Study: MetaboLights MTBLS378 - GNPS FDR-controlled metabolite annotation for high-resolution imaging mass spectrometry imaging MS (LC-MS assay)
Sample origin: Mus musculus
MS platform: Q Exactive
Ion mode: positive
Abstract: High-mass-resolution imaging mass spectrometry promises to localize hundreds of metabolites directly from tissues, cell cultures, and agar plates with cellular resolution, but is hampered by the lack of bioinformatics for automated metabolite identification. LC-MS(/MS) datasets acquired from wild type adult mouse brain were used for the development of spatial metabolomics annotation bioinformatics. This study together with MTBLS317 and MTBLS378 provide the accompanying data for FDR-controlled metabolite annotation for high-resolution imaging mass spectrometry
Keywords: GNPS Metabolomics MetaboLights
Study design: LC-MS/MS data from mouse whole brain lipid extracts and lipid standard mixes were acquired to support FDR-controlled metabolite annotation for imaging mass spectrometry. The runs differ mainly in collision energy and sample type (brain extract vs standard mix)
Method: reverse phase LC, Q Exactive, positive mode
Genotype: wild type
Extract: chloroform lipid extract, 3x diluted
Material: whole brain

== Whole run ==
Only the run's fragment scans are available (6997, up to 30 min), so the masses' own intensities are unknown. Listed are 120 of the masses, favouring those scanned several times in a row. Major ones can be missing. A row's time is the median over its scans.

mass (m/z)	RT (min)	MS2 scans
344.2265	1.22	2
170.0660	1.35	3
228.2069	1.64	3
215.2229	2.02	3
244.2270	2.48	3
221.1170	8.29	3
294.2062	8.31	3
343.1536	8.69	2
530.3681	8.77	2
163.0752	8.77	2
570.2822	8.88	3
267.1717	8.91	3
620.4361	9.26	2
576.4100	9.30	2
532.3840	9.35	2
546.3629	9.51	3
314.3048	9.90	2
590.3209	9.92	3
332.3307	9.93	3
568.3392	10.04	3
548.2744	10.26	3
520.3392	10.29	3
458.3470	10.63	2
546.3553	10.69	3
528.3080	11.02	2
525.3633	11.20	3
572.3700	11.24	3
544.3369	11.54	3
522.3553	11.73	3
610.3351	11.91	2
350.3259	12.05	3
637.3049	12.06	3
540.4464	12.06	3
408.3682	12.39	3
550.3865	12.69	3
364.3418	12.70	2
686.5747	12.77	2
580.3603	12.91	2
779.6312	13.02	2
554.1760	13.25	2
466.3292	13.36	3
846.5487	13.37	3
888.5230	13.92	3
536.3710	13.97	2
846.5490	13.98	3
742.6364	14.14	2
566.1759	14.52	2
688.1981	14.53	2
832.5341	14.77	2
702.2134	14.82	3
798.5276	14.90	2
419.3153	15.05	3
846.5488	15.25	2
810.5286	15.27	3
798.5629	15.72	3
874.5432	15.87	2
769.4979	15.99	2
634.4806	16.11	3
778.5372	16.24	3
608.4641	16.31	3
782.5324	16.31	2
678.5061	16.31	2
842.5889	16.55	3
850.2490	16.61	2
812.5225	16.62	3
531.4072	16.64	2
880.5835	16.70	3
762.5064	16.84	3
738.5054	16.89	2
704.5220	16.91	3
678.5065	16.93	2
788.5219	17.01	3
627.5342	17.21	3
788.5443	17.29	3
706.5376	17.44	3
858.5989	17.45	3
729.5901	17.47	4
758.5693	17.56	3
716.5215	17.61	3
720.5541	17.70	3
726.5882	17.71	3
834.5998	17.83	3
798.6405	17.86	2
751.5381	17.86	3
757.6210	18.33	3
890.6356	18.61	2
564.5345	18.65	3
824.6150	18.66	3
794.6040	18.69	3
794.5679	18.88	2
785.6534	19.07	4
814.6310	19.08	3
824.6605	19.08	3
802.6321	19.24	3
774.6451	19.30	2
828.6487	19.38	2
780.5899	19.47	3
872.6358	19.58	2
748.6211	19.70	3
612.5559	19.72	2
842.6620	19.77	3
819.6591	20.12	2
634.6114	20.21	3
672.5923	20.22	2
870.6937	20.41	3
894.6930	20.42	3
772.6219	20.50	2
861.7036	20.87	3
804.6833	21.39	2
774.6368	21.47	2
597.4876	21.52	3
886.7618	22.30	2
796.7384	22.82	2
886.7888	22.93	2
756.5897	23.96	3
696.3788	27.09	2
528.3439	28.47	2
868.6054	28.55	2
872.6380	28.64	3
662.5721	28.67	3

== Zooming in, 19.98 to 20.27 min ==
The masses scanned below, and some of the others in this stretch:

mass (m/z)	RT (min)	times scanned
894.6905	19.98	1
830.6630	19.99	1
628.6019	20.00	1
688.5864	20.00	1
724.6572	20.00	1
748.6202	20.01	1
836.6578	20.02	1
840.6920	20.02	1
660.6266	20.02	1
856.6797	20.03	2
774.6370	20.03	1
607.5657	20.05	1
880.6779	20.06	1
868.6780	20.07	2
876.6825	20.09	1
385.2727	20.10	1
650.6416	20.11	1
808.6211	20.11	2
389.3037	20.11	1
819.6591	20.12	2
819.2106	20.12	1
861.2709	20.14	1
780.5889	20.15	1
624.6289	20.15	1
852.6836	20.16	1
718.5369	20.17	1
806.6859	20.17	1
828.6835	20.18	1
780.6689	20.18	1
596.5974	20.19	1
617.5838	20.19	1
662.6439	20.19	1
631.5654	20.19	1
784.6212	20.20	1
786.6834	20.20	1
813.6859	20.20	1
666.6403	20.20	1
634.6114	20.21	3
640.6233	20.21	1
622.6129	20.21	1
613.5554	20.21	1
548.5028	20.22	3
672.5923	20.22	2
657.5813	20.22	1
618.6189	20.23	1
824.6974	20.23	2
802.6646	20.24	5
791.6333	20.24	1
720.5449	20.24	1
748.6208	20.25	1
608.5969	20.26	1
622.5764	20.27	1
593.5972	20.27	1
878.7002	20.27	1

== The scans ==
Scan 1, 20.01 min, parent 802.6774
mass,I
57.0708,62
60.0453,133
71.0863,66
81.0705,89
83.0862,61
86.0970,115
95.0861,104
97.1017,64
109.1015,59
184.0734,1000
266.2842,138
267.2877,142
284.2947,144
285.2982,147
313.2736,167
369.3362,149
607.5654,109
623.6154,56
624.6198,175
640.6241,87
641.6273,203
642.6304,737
Fragments with one fitting formula: 109.1015 C8H13+, 97.1017 C7H13+, 95.0861 C7H11+, 86.0970 C5H12N+, 83.0862 C6H11+, 81.0705 C6H9+, 71.0863 C5H11+, 60.0453 C2H6NO+.

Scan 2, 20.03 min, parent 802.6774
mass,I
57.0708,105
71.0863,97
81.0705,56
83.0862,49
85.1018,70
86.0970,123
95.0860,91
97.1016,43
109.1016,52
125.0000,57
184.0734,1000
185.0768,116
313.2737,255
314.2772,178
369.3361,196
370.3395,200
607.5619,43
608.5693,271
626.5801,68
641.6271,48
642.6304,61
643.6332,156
Fragments with one fitting formula: 109.1016 C8H13+, 95.0860 C7H11+, 86.0970 C5H12N+, 85.1018 C6H13+, 81.0705 C6H9+, 71.0863 C5H11+, 57.0708 C4H9+.

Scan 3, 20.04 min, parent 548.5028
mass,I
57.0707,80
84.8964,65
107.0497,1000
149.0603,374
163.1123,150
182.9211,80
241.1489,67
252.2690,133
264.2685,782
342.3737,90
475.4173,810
[M+NH4]+ of C35H62O3; probably Irganox 1076, CCCCCCCCCCCCCCCCCCOC(=O)CCc1cc(C(C)(C)C)c(O)c(C(C)(C)C)c1 or a near isomer. Confidence 0.77. Likely class: Fatty Acyls.
Fragment ions: 57.0707 = C4H9+; 107.0497 = C7H7O+; 149.0603 = C9H9O2+; 163.1123 = C11H15O+; 252.2690 = C17H34N+; 342.3737 = C22H48NO+; 475.4173 = C31H55O3+ loss of C4H11N
Candidates for C35H62O3 [M+NH4]+, with the chance of each: Irganox 1076, CCCCCCCCCCCCCCCCCCOC(=O)CCc1cc(C(C)(C)C)c(O)c(C(C)(C)C)c1 (21%); octadecyl 3-(2,3-ditert-butyl-4-hydroxyphenyl)propanoate, CCCCCCCCCCCCCCCCCCOC(=O)CCc1ccc(O)c(C(C)(C)C)c1C(C)(C)C (4%); other (75%)

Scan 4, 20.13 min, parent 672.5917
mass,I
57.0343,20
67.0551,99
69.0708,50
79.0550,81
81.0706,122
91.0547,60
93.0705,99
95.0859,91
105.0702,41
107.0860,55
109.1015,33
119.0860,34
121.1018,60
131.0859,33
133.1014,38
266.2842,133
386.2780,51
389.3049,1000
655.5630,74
Composition C43H78NO4+; not identified further.

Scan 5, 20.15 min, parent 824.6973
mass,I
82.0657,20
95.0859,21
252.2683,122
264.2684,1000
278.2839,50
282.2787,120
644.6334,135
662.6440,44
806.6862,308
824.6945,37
The fragments point to hexosylceramide: HexCer 18:1;O2/25:1, C49H93NO8, [M+H]+.

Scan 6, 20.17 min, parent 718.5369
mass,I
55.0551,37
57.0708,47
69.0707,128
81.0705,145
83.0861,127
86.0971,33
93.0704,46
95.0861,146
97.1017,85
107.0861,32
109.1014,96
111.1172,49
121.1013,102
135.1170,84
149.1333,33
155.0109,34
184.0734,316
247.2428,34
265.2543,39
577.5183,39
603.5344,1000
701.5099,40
Composition C39H77NO8P+; not identified further.

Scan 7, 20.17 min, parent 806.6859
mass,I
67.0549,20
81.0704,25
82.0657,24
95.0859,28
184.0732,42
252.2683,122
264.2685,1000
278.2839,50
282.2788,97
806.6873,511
Appears at about the same time as scan 5, and the two masses fit one molecule, C49H93NO8, as [M+H]+ there and [M+H-H2O]+ here. The ion is then C49H92NO7+.

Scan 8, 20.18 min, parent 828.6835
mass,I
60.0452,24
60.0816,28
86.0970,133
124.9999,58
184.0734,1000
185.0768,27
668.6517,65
ether phosphatidylcholine; PC O-40:2; C48H94NO7P; [M+H]+.
Fragment ions: 86.0970 = C5H12N+; 124.9999 = C2H6O4P+

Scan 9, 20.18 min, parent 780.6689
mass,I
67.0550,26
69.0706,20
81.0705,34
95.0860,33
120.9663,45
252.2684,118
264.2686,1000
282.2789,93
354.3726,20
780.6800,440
Ion C47H90NO7+, likely [M+H-H2O]+ of C47H91NO8; structure open. Confidence 0.95.
Fragment ions: 264.2686 = C18H34N+; 780.6800 = C47H90NO7+ (precursor)

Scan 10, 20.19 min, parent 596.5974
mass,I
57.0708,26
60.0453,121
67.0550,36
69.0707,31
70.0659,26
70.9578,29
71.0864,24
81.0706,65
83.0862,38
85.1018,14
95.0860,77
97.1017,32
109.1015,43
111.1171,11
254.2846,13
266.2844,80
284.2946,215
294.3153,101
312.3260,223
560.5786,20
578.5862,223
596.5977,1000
Composition C38H78NO3+; not identified further.

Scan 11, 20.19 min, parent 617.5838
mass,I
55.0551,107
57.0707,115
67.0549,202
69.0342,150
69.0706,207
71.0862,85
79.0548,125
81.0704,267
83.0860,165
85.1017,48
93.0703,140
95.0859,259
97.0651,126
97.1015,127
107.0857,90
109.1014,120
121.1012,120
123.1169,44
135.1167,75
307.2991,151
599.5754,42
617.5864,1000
Losses from the precursor: H2O to 599.5754. Ranked ion formulas (unconfirmed): C41H77O3+ 0.78; C36H77N2O5+ 0.11. Top candidate: [M+H]+ of C41H76O3. Assuming C41H77O3+: assigned product ions: 135.1167 C10H15+, 123.1169 C9H15+, 121.1012 C9H13+, 109.1014 C8H13+, 107.0857 C8H11+, 97.1015 C7H13+, 97.0651 C6H9O+, 95.0859 C7H11+, 93.0703 C7H9+, 85.1017 C6H13+, 83.0860 C6H11+, 81.0704 C6H9+, 79.0548 C6H7+, 71.0862 C5H11+, 69.0706 C5H9+, 69.0342 C4H5O+, 67.0549 C5H7+, 57.0707 C4H9+, 55.0551 C4H7+.

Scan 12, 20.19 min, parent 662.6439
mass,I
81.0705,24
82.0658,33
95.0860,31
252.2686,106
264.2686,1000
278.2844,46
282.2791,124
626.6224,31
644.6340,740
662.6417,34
Level 3: Cer 18:1;O2/25:1 | C43H83NO3 | [M+H]+.
Fragment ions: 252.2686 = C17H34N+; 264.2686 = C18H34N+; 278.2844 = C19H36N+; 644.6340 = C43H82NO2+ loss of H2O; 662.6417 = C43H84NO3+ (precursor)

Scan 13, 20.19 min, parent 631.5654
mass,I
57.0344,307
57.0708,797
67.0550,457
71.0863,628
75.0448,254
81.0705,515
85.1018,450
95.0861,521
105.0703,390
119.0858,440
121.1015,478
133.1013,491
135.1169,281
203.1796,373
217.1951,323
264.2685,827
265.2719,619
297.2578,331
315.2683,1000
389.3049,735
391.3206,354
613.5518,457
Composition C41H75O4+; not identified further. Confidence 1.00. Likely class: Glycerolipids.
Fragment ions: 57.0344 = C3H5O+; 57.0708 = C4H9+; 67.0550 = C5H7+; 71.0863 = C5H11+; 75.0448 = C3H7O2+; 81.0705 = C6H9+; 85.1018 = C6H13+; 95.0861 = C7H11+; 105.0703 = C8H9+; 119.0858 = C9H11+; 121.1015 = C9H13+; 133.1013 = C10H13+; 135.1169 = C10H15+; 203.1796 = C15H23+; 217.1951 = C16H25+; 297.2578 = C22H33+; 315.2683 = C22H35O+; 391.3206 = C25H43O3+

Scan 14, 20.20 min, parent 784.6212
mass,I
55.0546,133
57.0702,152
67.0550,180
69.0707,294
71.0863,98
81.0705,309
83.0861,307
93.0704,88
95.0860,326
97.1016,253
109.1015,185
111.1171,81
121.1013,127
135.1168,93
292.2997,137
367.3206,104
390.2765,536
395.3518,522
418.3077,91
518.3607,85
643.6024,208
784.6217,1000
Ion C45H87NO7P+, likely [M+H]+ of C45H86NO7P; structure open. Confidence 0.81. Likely class: Glycerophospholipids.
Fragment ions: 55.0546 = C4H7+; 57.0702 = C4H9+; 67.0550 = C5H7+; 69.0707 = C5H9+; 71.0863 = C5H11+; 81.0705 = C6H9+; 83.0861 = C6H11+; 93.0704 = C7H9+; 95.0860 = C7H11+; 97.1016 = C7H13+; 109.1015 = C8H13+; 111.1171 = C8H15+; 121.1013 = C9H13+; 135.1168 = C10H15+; 367.3206 = C23H43O3+; 390.2765 = C24H38O4+•; 418.3077 = C26H42O4+•; 518.3607 = C27H53NO6P+; 643.6024 = C43H79O3+; 784.6217 = C45H87NO7P+ (precursor)

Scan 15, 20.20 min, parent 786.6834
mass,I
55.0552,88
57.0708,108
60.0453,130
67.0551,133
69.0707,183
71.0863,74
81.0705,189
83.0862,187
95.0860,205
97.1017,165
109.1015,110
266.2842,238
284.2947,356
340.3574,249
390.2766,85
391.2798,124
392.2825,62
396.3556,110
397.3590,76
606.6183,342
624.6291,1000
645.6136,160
Ion C46H92NO8+, likely [M+H]+ of C46H91NO8; structure open. Confidence 0.94. Likely class: Sphingolipids.
Fragment ions: 55.0552 = C4H7+; 57.0708 = C4H9+; 60.0453 = C2H6NO+; 67.0551 = C5H7+; 69.0707 = C5H9+; 71.0863 = C5H11+; 81.0705 = C6H9+; 83.0862 = C6H11+; 95.0860 = C7H11+; 97.1017 = C7H13+; 109.1015 = C8H13+; 266.2842 = C18H36N+; 340.3574 = C22H46NO+; 392.2825 = C23H38NO4+; 606.6183 = C40H80NO2+; 624.6291 = C40H82NO3+

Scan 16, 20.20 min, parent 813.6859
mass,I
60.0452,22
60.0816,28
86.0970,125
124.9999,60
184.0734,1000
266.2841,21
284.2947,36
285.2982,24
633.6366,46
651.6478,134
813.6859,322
[M+H]+ of SM 42:2;O2, C47H93N2O6P (rule-based lipid annotation). Only the total of carbons and double bonds is known.
Fragment ions: 86.0970 = C5H12N+; 124.9999 = C2H6O4P+; 633.6366 = C46H81+; 651.6478 = C46H83O+; 813.6859 = C47H94N2O6P+ (precursor)

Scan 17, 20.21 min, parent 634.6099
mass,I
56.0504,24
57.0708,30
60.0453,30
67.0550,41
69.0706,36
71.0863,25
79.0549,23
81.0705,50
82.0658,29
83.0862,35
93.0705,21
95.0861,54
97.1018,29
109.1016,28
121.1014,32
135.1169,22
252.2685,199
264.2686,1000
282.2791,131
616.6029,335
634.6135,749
ceramide; Cer 18:1;O2/23:1; C41H79NO3; [M+H]+.
Fragment ions: 67.0550 = C5H7+; 81.0705 = C6H9+; 95.0861 = C7H11+; 264.2686 = C18H34N+; 282.2791 = C18H36NO+; 616.6029 = C41H78NO2+ loss of H2O; 634.6135 = C41H80NO3+ (precursor)

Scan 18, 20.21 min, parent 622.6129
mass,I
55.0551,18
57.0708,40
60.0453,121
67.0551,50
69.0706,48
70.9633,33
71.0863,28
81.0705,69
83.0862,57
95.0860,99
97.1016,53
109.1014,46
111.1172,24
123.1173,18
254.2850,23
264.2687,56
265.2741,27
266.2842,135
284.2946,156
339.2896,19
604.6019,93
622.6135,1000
[M+H]+ of Cer 18:1;O2/22:0, C40H79NO3 (rule-based lipid annotation).
Fragment ions: 55.0551 = C4H7+; 57.0708 = C4H9+; 60.0453 = C2H6NO+; 67.0551 = C5H7+; 69.0706 = C5H9+; 71.0863 = C5H11+; 81.0705 = C6H9+; 83.0862 = C6H11+; 95.0860 = C7H11+; 97.1016 = C7H13+; 109.1014 = C8H13+; 111.1172 = C8H15+; 123.1173 = C9H15+; 254.2850 = C17H36N+; 264.2687 = C18H34N+; 266.2842 = C18H36N+; 339.2896 = C21H39O3+; 622.6135 = C40H80NO3+ (precursor)

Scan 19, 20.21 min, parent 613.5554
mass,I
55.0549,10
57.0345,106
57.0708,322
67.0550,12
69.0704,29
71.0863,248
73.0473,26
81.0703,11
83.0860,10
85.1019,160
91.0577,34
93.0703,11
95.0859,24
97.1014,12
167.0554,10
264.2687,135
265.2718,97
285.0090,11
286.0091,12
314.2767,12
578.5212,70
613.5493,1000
Ranked ion formulas (unconfirmed): C41H73O3+ 0.68. Top candidate: [M+H]+ of C41H72O3. Assuming C41H73O3+: assigned ions: 95.0859 C7H11+, 85.1019 C6H13+, 71.0863 C5H11+, 69.0704 C5H9+, 57.0708 C4H9+, 57.0345 C3H5O+.

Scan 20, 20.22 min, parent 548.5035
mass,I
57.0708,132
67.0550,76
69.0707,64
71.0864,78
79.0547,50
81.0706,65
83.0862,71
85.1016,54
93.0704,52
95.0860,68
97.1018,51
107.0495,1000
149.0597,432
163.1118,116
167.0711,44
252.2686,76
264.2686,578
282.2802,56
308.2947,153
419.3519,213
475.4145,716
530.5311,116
ceramide; Cer 18:1;O2/17:2; C35H65NO3; [M+H]+.
Fragment ions: 57.0708 = C4H9+; 67.0550 = C5H7+; 69.0707 = C5H9+; 71.0864 = C5H11+; 79.0547 = C6H7+; 81.0706 = C6H9+; 83.0862 = C6H11+; 85.1016 = C6H13+; 93.0704 = C7H9+; 95.0860 = C7H11+; 97.1018 = C7H13+; 107.0495 = C7H7O+; 149.0597 = C9H9O2+; 163.1118 = C11H15O+; 167.0711 = C9H11O3+; 252.2686 = C17H34N+; 264.2686 = C18H34N+; 282.2802 = C18H36NO+; 308.2947 = C20H38NO+; 419.3519 = C27H47O3+; 475.4145 = C31H55O3+ loss of C4H11N

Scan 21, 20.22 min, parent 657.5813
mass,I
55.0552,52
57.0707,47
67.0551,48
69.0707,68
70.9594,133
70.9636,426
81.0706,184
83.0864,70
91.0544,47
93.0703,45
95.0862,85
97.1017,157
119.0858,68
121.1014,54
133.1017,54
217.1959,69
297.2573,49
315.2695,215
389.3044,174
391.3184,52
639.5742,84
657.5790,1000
Losses from the precursor: H2O to 639.5742. Fragments with one fitting formula: 133.1017 C10H13+, 121.1014 C9H13+, 119.0858 C9H11+, 97.1017 C7H13+, 95.0862 C7H11+, 93.0703 C7H9+, 91.0544 C7H7+, 83.0864 C6H11+, 81.0706 C6H9+, 69.0707 C5H9+, 67.0551 C5H7+, 57.0707 C4H9+.

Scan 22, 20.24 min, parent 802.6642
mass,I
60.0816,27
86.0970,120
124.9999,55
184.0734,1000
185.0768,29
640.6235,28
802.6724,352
ether phosphatidylcholine; PC O-38:1; C46H92NO7P; [M+H]+.
Fragment ions: 86.0970 = C5H12N+; 124.9999 = C2H6O4P+; 802.6724 = C46H93NO7P+ (precursor)

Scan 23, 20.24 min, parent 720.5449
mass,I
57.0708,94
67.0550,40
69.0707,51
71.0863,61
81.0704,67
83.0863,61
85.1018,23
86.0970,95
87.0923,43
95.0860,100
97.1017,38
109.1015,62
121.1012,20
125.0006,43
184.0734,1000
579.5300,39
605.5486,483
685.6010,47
Best ion formula, uncertain: C39H77NO8P+. The selected precursor is its M+2 isotope peak. Confidence 0.88.

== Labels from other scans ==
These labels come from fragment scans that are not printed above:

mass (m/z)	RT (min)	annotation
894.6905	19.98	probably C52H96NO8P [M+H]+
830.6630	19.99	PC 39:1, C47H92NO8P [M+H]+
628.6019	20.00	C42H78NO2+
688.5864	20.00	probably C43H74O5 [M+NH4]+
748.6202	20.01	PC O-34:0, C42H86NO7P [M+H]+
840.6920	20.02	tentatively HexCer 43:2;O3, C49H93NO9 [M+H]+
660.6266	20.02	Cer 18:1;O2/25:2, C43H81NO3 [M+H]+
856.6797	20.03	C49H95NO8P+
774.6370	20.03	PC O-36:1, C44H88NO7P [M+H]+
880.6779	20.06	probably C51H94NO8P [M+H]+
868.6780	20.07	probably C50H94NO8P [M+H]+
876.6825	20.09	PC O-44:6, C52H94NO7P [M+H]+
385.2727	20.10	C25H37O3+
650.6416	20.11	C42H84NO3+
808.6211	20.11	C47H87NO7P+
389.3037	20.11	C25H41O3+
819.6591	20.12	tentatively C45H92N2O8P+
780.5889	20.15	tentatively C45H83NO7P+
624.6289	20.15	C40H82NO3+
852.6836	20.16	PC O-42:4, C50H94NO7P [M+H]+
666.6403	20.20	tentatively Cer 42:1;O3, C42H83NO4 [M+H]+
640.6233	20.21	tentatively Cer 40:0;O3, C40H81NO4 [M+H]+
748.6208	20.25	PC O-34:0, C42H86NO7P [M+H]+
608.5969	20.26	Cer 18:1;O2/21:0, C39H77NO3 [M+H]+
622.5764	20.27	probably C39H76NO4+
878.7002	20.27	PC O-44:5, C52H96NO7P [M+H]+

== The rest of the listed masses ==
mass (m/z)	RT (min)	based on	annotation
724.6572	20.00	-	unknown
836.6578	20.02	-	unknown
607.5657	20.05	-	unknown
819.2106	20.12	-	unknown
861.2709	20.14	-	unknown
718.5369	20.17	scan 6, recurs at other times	probably C39H77NO8P+ (perhaps background, or a peak's tail)
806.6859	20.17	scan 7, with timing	probably [M+H-H2O]+ of the molecule that gives 824.6974 (HexCer 18:1;O2/25:1)
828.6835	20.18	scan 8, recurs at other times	PC O-40:2, C48H94NO7P [M+H]+ (perhaps background, or a peak's tail)
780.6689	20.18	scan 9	probably C47H91NO8 [M+H-H2O]+
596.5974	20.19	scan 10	probably C38H78NO3+
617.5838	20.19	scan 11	unknown
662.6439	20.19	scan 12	Cer 18:1;O2/25:1, C43H83NO3 [M+H]+
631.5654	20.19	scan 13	C41H75O4+
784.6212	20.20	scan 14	probably C45H86NO7P [M+H]+
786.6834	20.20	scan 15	probably C46H91NO8 [M+H]+
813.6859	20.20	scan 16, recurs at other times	SM 42:2;O2, C47H93N2O6P [M+H]+ (perhaps background, or a peak's tail)
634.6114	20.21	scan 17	Cer 18:1;O2/23:1, C41H79NO3 [M+H]+
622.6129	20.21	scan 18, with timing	Cer 18:1;O2/22:0, C40H79NO3 [M+H]+, though it may just be [M+H-H2O]+ of the molecule that gives 640.6233 (tentatively Cer 40:0;O3)
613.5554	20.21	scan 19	unknown
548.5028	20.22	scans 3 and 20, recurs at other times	likely Irganox 1076 or an isomer, C35H62O3 [M+NH4]+, usually a lab contaminant (perhaps background, or a peak's tail)
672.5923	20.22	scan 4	probably C43H78NO4+
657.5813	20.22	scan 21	unknown
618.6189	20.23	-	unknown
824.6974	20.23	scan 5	HexCer 18:1;O2/25:1, C49H93NO8 [M+H]+
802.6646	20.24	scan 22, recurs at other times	PC O-38:1, C46H92NO7P [M+H]+ (perhaps background, or a peak's tail)
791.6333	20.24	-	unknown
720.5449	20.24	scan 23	perhaps an isotope peak of C39H77NO8P+
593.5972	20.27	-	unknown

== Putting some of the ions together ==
- At 20.23 min, 2 masses probably come from one molecule, HexCer 18:1;O2/25:1 (C49H93NO8): 824.6974 [M+H]+ and 806.6859 [M+H-H2O]+.